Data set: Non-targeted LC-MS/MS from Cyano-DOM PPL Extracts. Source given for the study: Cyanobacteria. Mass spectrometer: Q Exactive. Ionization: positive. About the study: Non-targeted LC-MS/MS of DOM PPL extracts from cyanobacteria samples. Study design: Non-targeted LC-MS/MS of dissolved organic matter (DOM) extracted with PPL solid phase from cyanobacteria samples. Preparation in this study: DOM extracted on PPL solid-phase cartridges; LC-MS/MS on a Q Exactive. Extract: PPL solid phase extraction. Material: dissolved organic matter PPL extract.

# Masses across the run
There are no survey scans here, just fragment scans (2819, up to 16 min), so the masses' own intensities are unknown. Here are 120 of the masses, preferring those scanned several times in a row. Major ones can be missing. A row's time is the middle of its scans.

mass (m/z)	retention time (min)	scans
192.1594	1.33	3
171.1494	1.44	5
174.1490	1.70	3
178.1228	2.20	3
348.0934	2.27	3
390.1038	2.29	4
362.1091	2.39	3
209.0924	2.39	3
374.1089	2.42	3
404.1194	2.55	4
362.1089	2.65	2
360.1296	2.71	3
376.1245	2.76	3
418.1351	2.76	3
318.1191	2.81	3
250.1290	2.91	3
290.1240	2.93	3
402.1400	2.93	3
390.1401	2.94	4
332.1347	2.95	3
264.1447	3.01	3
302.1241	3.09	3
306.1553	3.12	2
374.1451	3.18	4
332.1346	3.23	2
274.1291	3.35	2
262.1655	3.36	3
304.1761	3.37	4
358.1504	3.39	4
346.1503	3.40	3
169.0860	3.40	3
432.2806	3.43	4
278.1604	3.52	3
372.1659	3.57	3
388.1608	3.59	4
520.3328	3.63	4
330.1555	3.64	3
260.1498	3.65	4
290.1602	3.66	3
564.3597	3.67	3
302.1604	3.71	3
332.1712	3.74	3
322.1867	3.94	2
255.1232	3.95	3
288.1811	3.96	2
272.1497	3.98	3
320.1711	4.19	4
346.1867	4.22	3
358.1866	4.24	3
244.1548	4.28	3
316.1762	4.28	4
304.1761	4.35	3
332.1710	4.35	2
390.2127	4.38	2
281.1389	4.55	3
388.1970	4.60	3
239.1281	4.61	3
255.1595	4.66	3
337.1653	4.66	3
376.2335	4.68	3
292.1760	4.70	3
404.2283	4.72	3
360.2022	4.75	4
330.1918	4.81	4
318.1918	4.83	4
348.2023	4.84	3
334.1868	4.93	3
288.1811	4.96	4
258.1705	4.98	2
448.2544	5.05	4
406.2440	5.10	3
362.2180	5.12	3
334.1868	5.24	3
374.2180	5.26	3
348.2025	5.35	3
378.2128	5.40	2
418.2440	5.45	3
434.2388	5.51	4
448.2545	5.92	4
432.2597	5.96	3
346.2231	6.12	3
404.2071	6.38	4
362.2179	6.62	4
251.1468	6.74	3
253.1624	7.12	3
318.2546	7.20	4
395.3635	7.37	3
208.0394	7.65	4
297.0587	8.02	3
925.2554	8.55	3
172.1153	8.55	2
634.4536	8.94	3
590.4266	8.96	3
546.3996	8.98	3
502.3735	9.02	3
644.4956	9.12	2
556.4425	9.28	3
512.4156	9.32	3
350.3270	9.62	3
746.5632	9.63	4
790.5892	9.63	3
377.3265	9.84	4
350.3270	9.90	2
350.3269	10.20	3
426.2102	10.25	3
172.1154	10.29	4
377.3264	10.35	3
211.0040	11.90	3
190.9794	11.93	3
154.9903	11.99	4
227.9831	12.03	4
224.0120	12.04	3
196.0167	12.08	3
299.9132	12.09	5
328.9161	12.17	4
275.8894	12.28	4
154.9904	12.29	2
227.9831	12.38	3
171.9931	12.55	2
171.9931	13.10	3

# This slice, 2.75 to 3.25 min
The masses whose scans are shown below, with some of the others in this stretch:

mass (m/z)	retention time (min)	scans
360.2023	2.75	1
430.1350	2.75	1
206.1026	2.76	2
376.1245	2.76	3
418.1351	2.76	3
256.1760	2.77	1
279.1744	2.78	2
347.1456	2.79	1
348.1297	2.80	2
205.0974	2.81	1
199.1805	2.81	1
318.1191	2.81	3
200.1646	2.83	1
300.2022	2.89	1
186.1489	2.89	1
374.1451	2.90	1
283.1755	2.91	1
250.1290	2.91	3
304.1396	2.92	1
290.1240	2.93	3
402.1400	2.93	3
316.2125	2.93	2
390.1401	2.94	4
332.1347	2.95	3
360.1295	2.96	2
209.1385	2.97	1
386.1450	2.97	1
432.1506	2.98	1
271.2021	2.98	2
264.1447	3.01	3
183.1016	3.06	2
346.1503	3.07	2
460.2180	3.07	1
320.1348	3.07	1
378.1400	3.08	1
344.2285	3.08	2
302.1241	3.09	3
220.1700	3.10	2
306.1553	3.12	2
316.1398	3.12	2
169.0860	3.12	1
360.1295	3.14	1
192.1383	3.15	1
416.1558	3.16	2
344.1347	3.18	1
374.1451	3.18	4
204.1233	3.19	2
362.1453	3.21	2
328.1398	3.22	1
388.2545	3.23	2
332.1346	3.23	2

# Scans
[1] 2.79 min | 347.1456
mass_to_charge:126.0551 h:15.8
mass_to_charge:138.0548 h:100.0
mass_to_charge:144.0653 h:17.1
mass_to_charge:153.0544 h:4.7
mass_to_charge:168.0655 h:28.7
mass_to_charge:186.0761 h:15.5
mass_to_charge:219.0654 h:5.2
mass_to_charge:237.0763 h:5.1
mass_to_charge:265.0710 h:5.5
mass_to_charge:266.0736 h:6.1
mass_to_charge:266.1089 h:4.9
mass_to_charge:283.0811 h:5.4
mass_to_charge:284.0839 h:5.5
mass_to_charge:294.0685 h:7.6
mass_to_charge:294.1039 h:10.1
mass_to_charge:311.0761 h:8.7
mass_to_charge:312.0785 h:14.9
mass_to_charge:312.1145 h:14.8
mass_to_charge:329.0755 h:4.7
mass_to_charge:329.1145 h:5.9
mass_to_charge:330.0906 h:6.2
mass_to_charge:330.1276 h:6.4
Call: The ion is C14H23N2O8+. Confidence 0.96.
Peaks:
126.0551 C6H8NO2+
138.0548 C7H8NO2+
144.0653 C6H10NO3+
153.0544 C8H9O3+
168.0655 C8H10NO3+
186.0761 C8H12NO4+
219.0654 C12H11O4+
237.0763 C12H13O5+
265.0710 C13H13O6+
283.0811 C13H15O7+

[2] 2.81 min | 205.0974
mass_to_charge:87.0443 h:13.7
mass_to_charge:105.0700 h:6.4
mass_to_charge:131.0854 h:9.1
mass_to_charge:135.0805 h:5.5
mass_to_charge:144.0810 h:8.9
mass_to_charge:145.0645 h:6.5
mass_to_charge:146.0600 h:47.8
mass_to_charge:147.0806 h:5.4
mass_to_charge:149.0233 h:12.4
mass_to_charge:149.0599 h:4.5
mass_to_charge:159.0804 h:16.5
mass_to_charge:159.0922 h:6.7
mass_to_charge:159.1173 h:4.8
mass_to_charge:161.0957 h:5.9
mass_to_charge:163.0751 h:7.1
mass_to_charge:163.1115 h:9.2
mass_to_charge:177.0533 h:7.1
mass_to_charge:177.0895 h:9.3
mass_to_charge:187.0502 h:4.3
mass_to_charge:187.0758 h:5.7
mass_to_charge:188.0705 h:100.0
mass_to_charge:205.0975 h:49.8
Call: [M+H]+ of C11H12N2O2, probably Tryptophan, NC(Cc1c[nH]c2ccccc12)C(=O)O. Confidence 0.77.
Peaks:
87.0443 C4H7O2+
105.0700 C8H9+
131.0854 C10H11+
135.0805 C9H11O+
144.0810 C10H10N+
145.0645 C10H9O+
146.0600 C9H8NO+
147.0806 C10H11O+
149.0599 C9H9O2+
159.0922 C10H11N2+ tryptophan immonium
163.0751 C10H11O2+
188.0705 C11H10NO2+
205.0975 C11H13N2O2+ precursor
Possible structures for C11H12N2O2 [M+H]+ (probability):
Tryptophan, NC(Cc1c[nH]c2ccccc12)C(=O)O, p=77%
2-(1H-indol-3-ylmethylamino)acetic acid, O=C(O)CNCc1c[nH]c2ccccc12, p=7%
other, p=16%

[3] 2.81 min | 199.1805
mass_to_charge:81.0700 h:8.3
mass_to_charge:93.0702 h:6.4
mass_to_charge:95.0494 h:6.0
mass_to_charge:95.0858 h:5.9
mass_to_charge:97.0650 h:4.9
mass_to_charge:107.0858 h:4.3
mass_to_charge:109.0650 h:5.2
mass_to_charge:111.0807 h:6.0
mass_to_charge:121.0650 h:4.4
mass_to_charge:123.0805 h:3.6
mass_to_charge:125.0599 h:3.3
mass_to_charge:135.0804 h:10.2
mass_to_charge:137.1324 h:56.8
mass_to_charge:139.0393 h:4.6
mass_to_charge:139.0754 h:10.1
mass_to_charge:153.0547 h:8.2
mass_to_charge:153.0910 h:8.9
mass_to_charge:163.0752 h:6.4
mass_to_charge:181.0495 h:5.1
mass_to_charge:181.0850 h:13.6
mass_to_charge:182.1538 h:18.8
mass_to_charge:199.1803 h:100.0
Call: The ion is C11H23N2O+. Confidence 1.00.
Peaks:
81.0700 C6H9+
93.0702 C7H9+
95.0494 C6H7O+
95.0858 C7H11+
97.0650 C6H9O+
107.0858 C8H11+
109.0650 C7H9O+
111.0807 C7H11O+
137.1324 C10H17+
182.1538 C11H20NO+
199.1803 C11H23N2O+ precursor

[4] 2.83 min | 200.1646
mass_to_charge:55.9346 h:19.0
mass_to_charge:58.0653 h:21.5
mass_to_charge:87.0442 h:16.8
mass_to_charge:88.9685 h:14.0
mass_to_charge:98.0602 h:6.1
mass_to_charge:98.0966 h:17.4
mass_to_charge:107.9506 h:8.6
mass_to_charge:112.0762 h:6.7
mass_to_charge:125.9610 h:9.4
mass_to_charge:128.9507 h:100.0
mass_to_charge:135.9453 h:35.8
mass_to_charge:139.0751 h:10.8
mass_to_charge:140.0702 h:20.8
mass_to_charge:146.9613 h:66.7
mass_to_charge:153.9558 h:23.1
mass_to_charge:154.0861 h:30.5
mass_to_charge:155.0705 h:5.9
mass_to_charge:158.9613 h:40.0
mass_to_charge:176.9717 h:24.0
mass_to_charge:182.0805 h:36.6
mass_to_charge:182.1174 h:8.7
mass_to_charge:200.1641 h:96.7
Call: Tentative composition C11H22NO2+. Some main peaks are unassigned, so the spectrum may be mixed.

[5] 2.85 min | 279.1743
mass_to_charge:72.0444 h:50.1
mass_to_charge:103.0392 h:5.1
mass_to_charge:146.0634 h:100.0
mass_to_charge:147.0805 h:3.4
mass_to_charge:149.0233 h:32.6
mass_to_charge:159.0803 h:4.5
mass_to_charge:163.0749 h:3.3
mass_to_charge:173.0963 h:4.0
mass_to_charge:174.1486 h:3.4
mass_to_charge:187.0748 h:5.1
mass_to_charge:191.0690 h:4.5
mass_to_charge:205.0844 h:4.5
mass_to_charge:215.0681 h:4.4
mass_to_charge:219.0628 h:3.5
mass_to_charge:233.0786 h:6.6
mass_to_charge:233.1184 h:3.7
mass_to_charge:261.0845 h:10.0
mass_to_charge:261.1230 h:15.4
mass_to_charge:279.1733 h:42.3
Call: Low-mass fragments fit 103.0392 C4H7O3+, 72.0444 C3H6NO+. Ranked ion formulas (unconfirmed): C12H27N2O3S+, score 0.31.

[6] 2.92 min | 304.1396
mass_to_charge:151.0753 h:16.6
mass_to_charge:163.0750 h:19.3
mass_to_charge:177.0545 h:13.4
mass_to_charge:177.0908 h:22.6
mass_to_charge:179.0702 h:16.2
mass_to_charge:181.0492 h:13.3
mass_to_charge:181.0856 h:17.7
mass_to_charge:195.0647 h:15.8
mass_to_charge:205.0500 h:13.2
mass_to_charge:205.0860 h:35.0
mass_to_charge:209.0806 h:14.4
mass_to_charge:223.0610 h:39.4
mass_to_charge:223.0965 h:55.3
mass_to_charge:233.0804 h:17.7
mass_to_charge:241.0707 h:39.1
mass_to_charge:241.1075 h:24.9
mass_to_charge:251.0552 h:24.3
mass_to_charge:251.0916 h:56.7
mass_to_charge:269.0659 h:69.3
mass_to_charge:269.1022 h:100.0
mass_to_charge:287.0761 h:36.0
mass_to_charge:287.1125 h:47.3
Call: Likely formula C13H18O7 ([M+NH4]+, ion C13H22NO7+). Confidence 0.84.
Peaks:
151.0753 C9H11O2+
163.0750 C10H11O2+
177.0545 C10H9O3+
177.0908 C11H13O2+
179.0702 C10H11O3+
181.0856 C10H13O3+
195.0647 C10H11O4+
205.0500 C11H9O4+
205.0860 C12H13O3+
209.0806 C11H13O4+
223.0610 C11H11O5+
223.0965 C12H15O4+
233.0804 C13H13O4+
241.0707 C11H13O6+
241.1075 C12H17O5+
251.0916 C13H15O5+
269.1022 C13H17O6+
287.1125 C13H19O7+

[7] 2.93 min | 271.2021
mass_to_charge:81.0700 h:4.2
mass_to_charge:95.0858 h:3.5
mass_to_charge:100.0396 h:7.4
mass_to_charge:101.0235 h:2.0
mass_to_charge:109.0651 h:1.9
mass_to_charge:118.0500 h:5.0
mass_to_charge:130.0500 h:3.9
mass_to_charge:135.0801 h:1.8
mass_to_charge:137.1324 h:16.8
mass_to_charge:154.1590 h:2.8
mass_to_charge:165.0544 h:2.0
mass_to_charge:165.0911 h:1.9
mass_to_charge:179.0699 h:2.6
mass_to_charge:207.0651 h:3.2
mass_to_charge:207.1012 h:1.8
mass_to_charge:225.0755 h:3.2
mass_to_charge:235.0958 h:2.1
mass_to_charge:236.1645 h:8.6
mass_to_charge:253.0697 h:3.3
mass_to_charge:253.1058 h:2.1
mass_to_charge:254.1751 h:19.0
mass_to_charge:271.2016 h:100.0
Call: Tentative composition C14H27N2O3+. Confidence 0.84.
Peaks:
81.0700 C6H9+
95.0858 C7H11+
100.0396 C4H6NO2+
101.0235 C4H5O3+
109.0651 C7H9O+
118.0500 C4H8NO3+
130.0500 C5H8NO3+
135.0801 C9H11O+
137.1324 C10H17+
154.1590 C10H20N+
236.1645 C14H22NO2+
254.1751 C14H24NO3+
271.2016 C14H27N2O3+ precursor

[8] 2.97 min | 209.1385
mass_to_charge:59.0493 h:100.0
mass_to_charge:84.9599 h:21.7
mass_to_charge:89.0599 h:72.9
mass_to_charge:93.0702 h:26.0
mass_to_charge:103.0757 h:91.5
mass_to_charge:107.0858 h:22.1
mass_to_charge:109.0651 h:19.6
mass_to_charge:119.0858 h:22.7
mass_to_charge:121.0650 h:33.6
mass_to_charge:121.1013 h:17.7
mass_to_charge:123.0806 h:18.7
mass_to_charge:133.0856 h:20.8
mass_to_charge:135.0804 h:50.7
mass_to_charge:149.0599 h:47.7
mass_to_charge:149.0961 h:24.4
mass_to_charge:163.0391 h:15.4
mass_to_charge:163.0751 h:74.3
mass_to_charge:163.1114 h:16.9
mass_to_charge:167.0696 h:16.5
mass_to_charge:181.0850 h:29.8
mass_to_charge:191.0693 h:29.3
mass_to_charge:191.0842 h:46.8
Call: Tentatively COCCOCCOCCOCCO or a related isomer (C9H20O5, [M+H]+).

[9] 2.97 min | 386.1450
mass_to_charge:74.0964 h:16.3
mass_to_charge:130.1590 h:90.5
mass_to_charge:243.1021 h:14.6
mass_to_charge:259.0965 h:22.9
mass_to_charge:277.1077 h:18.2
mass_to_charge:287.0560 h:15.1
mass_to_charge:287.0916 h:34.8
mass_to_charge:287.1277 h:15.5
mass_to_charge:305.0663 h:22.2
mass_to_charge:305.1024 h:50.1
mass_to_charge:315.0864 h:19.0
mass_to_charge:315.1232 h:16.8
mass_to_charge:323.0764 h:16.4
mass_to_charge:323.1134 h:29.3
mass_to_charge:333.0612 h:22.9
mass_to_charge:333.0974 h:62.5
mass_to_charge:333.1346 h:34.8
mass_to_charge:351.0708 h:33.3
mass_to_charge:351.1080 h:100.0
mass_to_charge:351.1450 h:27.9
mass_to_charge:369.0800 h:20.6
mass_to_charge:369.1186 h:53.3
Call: Likely formula C17H20O9 ([M+NH4]+, ion C17H24NO9+). Confidence 0.87.
Peaks:
243.1021 C15H15O3+
259.0965 C15H15O4+
277.1077 C15H17O5+
287.0560 C15H11O6+
287.0916 C16H15O5+
305.0663 C15H13O7+
305.1024 C16H17O6+
315.0864 C17H15O6+
323.0764 C15H15O8+
323.1134 C16H19O7+
333.0974 C17H17O7+
351.1080 C17H19O8+
369.1186 C17H21O9+

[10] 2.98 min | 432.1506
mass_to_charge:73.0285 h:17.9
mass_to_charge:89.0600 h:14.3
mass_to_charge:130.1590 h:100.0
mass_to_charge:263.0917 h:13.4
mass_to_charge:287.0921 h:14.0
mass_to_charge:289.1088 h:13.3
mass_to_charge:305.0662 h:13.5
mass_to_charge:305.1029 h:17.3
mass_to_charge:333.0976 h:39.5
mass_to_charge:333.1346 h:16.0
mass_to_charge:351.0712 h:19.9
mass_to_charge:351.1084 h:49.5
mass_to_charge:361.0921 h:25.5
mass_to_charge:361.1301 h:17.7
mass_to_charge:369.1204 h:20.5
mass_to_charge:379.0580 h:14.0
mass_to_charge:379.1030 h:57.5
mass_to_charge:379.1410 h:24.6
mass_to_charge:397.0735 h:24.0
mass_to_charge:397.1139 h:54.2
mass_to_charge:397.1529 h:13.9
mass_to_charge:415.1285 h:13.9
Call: Tentative composition C19H22N5O7+. Confidence 0.53.
Peaks:
73.0285 C3H5O2+
89.0600 C4H9O2+
351.0712 C17H11N4O5+
351.1084 C18H15N4O4+
361.0921 C19H13N4O4+
369.1204 C18H17N4O5+
379.1030 C19H15N4O5+
397.1139 C19H17N4O6+

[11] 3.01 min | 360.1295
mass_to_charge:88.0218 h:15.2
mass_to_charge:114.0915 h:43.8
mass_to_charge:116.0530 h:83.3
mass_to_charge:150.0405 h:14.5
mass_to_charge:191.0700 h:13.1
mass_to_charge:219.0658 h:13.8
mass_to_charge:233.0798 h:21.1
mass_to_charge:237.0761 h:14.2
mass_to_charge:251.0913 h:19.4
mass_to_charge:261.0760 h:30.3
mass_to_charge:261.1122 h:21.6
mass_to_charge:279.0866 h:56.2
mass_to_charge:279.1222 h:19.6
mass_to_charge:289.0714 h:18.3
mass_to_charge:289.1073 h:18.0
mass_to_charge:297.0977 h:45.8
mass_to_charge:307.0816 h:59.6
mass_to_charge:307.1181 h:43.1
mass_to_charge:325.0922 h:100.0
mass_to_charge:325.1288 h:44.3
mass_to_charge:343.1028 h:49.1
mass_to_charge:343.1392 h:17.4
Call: Tentative composition C15H22NO9+. Confidence 0.84.
Peaks:
150.0405 C4H8NO5+
191.0700 C11H11O3+
219.0658 C12H11O4+
233.0798 C13H13O4+
237.0761 C12H13O5+
251.0913 C13H15O5+
261.0760 C14H13O5+
279.0866 C14H15O6+
289.0714 C15H13O6+
297.0977 C14H17O7+
307.0816 C15H15O7+
325.0922 C15H17O8+
343.1028 C15H19O9+

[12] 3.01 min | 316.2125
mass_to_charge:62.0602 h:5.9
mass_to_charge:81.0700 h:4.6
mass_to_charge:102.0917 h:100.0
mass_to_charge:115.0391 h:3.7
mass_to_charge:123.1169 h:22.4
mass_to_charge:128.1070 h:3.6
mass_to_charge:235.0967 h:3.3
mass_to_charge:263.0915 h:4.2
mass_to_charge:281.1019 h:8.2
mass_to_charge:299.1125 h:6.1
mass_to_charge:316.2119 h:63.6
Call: Likely formula C16H29NO5 ([M+H]+, ion C16H30NO5+). Confidence 0.88.
Peaks:
62.0602 C2H8NO+
81.0700 C6H9+
102.0917 C5H12NO+
123.1169 C9H15+
316.2119 C16H30NO5+ precursor

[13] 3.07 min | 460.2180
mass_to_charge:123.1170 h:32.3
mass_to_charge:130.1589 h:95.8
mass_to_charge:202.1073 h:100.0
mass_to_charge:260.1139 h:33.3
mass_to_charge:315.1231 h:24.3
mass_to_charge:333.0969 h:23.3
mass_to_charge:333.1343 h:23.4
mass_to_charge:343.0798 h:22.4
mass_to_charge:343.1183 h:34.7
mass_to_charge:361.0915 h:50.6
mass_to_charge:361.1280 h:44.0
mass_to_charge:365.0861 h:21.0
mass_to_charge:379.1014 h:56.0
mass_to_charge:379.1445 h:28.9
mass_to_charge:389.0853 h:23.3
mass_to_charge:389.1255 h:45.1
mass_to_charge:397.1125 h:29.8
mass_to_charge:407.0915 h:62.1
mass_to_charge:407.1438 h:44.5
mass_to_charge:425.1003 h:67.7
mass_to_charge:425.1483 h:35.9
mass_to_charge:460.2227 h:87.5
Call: Low-mass fragments fit 130.1589 C8H20N+, 123.1170 C9H15+.

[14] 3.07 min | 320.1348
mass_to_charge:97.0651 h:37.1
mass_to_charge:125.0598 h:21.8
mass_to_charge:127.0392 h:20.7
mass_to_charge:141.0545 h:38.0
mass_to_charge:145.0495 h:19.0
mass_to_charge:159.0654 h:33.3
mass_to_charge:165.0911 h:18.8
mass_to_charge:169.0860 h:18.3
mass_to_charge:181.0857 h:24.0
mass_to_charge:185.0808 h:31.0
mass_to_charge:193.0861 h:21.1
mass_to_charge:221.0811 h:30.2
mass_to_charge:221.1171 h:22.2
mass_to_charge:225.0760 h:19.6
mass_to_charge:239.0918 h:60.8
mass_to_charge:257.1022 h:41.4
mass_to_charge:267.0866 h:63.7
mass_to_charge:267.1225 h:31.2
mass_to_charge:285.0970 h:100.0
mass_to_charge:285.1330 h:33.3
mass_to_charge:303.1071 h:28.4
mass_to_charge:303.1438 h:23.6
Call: Likely formula C13H18O8 ([M+NH4]+, ion C13H22NO8+). Confidence 0.87.
Peaks:
97.0651 C6H9O+
125.0598 C7H9O2+
127.0392 C6H7O3+
141.0545 C7H9O3+
145.0495 C6H9O4+
159.0654 C7H11O4+
165.0911 C10H13O2+
169.0860 C9H13O3+
181.0857 C10H13O3+
185.0808 C9H13O4+
193.0861 C11H13O3+
221.0811 C12H13O4+
225.0760 C11H13O5+
239.0918 C12H15O5+
257.1022 C12H17O6+
267.0866 C13H15O6+
285.0970 C13H17O7+
303.1071 C13H19O8+

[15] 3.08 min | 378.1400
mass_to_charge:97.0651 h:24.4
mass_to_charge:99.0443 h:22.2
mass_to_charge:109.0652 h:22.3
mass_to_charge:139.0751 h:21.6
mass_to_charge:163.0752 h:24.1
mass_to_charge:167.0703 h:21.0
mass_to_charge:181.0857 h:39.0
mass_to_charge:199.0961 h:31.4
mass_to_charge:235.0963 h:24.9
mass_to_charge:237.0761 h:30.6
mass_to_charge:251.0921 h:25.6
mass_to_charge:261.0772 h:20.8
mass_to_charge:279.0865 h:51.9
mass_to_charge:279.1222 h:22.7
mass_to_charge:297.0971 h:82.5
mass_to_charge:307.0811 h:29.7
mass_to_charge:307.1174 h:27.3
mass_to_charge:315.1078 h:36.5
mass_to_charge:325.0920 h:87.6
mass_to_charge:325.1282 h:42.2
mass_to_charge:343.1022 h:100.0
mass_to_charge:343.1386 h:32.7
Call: The ion is C15H24NO10+. Confidence 1.00.
Peaks:
97.0651 C6H9O+
99.0443 C5H7O2+
109.0652 C7H9O+
139.0751 C8H11O2+
163.0752 C10H11O2+
167.0703 C9H11O3+
181.0857 C10H13O3+
199.0961 C10H15O4+
235.0963 C13H15O4+
237.0761 C12H13O5+
251.0921 C13H15O5+
261.0772 C14H13O5+
279.0865 C14H15O6+
297.0971 C14H17O7+
307.0811 C15H15O7+
315.1078 C14H19O8+
325.0920 C15H17O8+
343.1022 C15H19O9+

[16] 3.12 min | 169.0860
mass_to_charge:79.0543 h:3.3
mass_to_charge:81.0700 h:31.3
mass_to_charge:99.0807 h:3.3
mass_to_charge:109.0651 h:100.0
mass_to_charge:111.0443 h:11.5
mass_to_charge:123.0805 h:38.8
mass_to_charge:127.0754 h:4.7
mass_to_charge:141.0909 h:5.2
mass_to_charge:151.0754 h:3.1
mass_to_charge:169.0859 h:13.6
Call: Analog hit: Vanylglycol | COc1cc(C(O)CO)ccc1O | [M+H-H2O]+ | delta +2.0157 | +H2. 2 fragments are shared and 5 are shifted. Ion formula C9H13O3+. The scaffold is a hypothesis.
Peaks:
79.0543 C6H7+
81.0700 C6H9+
109.0651 C7H9O+
111.0443 C6H7O2+
123.0805 C8H11O+
127.0754 C7H11O2+
151.0754 C9H11O2+
169.0859 C9H13O3+ precursor

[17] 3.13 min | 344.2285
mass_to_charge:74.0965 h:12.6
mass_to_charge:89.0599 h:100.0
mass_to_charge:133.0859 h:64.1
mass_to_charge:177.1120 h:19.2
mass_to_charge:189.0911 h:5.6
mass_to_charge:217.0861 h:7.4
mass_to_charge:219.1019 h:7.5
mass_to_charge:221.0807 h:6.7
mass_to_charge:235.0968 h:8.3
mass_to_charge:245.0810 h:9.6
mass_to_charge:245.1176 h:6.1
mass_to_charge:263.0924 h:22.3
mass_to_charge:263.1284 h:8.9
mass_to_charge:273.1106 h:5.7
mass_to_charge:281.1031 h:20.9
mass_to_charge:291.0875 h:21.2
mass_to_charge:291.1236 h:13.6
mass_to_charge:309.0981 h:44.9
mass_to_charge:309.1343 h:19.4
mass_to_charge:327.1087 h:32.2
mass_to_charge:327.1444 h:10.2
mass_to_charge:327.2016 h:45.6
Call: Likely heptaethylene glycol, OCCOCCOCCOCCOCCOCCOCCO or a close isomer (C14H30O8, [M+NH4]+). Confidence 0.89.
Peaks:
89.0599 C4H9O2+
133.0859 C6H13O3+
177.1120 C8H17O4+
189.0911 C12H13O2+
327.2016 C14H31O8+
Possible structures for C14H30O8 [M+NH4]+ (probability):
heptaethylene glycol, OCCOCCOCCOCCOCCOCCOCCO, p=14%
other, p=86%

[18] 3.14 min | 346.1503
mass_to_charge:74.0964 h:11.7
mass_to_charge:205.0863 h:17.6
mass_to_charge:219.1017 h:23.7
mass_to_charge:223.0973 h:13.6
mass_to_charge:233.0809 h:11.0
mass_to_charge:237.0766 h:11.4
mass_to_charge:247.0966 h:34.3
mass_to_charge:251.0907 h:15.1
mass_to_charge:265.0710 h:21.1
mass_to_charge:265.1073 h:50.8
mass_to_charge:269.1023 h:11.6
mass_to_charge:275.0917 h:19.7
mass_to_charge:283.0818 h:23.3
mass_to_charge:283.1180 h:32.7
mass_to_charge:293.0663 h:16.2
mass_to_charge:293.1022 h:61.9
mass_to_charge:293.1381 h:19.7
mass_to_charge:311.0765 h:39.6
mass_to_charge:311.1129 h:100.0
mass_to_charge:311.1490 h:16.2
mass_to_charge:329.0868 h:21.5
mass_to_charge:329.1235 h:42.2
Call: Likely formula C15H20O8 ([M+NH4]+, ion C15H24NO8+). Confidence 0.99.
Peaks:
205.0863 C12H13O3+
219.1017 C13H15O3+
223.0973 C12H15O4+
233.0809 C13H13O4+
237.0766 C12H13O5+
247.0966 C14H15O4+
251.0907 C13H15O5+
265.0710 C13H13O6+
265.1073 C14H17O5+
269.1023 C13H17O6+
275.0917 C15H15O5+
283.0818 C13H15O7+
283.1180 C14H19O6+
293.1022 C15H17O6+
311.1129 C15H19O7+
329.1235 C15H21O8+

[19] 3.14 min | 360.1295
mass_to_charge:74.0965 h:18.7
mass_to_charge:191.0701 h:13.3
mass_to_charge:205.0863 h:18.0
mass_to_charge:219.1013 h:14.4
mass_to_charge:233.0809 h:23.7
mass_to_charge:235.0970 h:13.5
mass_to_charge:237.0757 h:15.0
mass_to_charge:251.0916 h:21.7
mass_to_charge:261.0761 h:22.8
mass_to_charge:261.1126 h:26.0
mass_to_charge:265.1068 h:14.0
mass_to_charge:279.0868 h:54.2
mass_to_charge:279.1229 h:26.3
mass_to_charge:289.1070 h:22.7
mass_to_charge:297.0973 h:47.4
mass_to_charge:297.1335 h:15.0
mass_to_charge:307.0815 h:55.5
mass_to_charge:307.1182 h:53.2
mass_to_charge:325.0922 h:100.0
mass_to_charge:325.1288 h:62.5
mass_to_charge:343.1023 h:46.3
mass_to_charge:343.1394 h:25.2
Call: Likely formula C15H18O9 ([M+NH4]+, ion C15H22NO9+). Confidence 0.97.
Peaks:
191.0701 C11H11O3+
205.0863 C12H13O3+
219.1013 C13H15O3+
233.0809 C13H13O4+
235.0970 C13H15O4+
237.0757 C12H13O5+
251.0916 C13H15O5+
261.0761 C14H13O5+
265.1068 C14H17O5+
279.0868 C14H15O6+
297.0973 C14H17O7+
307.0815 C15H15O7+
325.0922 C15H17O8+
343.1023 C15H19O9+

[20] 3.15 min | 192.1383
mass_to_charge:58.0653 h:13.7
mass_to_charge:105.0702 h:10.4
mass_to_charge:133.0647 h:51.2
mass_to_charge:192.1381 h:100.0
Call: The ion is C12H18NO+. Confidence 0.91.
Peaks:
58.0653 C3H8N+
105.0702 C8H9+
133.0647 C9H9O+
192.1381 C12H18NO+ precursor

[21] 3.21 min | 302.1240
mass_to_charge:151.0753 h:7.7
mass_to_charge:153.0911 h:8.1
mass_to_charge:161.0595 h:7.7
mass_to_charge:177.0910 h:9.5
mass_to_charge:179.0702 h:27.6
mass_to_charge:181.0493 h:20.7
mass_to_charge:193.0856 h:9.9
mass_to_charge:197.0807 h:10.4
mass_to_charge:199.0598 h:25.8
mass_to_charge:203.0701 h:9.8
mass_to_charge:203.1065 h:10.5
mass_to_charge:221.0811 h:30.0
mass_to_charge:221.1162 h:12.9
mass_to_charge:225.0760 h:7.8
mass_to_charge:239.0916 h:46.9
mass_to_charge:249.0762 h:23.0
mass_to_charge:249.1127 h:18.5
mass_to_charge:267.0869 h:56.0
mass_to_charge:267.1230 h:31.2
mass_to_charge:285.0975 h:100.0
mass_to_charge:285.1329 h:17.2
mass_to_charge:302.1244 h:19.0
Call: Tentative composition C13H20NO7+. Confidence 0.67.
Peaks:
151.0753 C9H11O2+
153.0911 C9H13O2+
161.0595 C10H9O2+
177.0910 C11H13O2+
179.0702 C10H11O3+
181.0493 C9H9O4+
193.0856 C11H13O3+
197.0807 C10H13O4+
199.0598 C9H11O5+
203.0701 C12H11O3+
221.0811 C12H13O4+
225.0760 C11H13O5+
239.0916 C12H15O5+
249.0762 C13H13O5+
267.0869 C13H15O6+
285.0975 C13H17O7+
302.1244 C13H20NO7+ precursor

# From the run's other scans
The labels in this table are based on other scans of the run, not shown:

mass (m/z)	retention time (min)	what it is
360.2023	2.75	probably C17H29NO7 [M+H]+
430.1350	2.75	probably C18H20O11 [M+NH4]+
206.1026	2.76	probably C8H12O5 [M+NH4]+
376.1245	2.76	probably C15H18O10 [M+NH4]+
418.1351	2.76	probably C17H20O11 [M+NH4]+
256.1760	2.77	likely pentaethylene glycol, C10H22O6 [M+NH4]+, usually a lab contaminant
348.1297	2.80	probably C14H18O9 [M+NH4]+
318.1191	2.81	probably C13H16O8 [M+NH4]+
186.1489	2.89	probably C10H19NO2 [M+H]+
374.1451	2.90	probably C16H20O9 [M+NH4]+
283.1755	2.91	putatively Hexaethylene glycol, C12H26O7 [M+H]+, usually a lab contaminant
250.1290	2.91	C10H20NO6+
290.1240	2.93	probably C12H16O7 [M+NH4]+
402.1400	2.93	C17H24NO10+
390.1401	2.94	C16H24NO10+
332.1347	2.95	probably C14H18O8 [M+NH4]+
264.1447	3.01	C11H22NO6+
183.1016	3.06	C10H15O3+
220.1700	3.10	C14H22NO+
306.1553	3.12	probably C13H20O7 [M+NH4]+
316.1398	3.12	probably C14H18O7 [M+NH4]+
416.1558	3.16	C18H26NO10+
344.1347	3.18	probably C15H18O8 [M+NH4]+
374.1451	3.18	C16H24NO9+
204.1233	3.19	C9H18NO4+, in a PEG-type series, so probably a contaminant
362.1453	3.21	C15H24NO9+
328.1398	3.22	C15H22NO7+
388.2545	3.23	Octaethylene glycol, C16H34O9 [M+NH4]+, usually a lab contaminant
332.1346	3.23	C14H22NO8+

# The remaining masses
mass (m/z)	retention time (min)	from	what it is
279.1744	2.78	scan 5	unknown
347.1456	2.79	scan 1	C14H23N2O8+
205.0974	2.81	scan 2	likely Tryptophan, C11H12N2O2 [M+H]+
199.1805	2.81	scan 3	C11H23N2O+
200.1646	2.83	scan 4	tentatively C11H22NO2+ (the spectrum may be mixed)
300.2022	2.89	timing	probably [M+NH4]+ of the molecule that gives 283.1755 (putatively Hexaethylene glycol), usually a lab contaminant
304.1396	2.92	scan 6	probably C13H18O7 [M+NH4]+
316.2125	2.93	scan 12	probably C16H29NO5 [M+H]+
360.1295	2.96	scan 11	tentatively C15H22NO9+
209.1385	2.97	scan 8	tentatively COCCOCCOCCOCCO or an isomer, C9H20O5 [M+H]+, usually a lab contaminant
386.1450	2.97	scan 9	probably C17H20O9 [M+NH4]+
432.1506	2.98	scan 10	tentatively C19H22N5O7+
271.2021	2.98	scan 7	tentatively C14H27N2O3+
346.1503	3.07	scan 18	probably C15H20O8 [M+NH4]+
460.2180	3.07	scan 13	unknown
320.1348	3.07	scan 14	probably C13H18O8 [M+NH4]+
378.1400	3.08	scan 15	C15H24NO10+
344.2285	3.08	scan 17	likely heptaethylene glycol or an isomer, C14H30O8 [M+NH4]+, usually a lab contaminant
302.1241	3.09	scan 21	tentatively C13H20NO7+
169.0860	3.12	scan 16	C9H13O3+
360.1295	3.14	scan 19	probably C15H18O9 [M+NH4]+
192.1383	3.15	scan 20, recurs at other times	C12H18NO+ (perhaps background, or a peak's tail)

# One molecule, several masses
- At 2.91 min, 2 masses probably come from one molecule, putatively Hexaethylene glycol (C12H26O7), usually a lab contaminant: 283.1755 [M+H]+ and 300.2022 [M+NH4]+.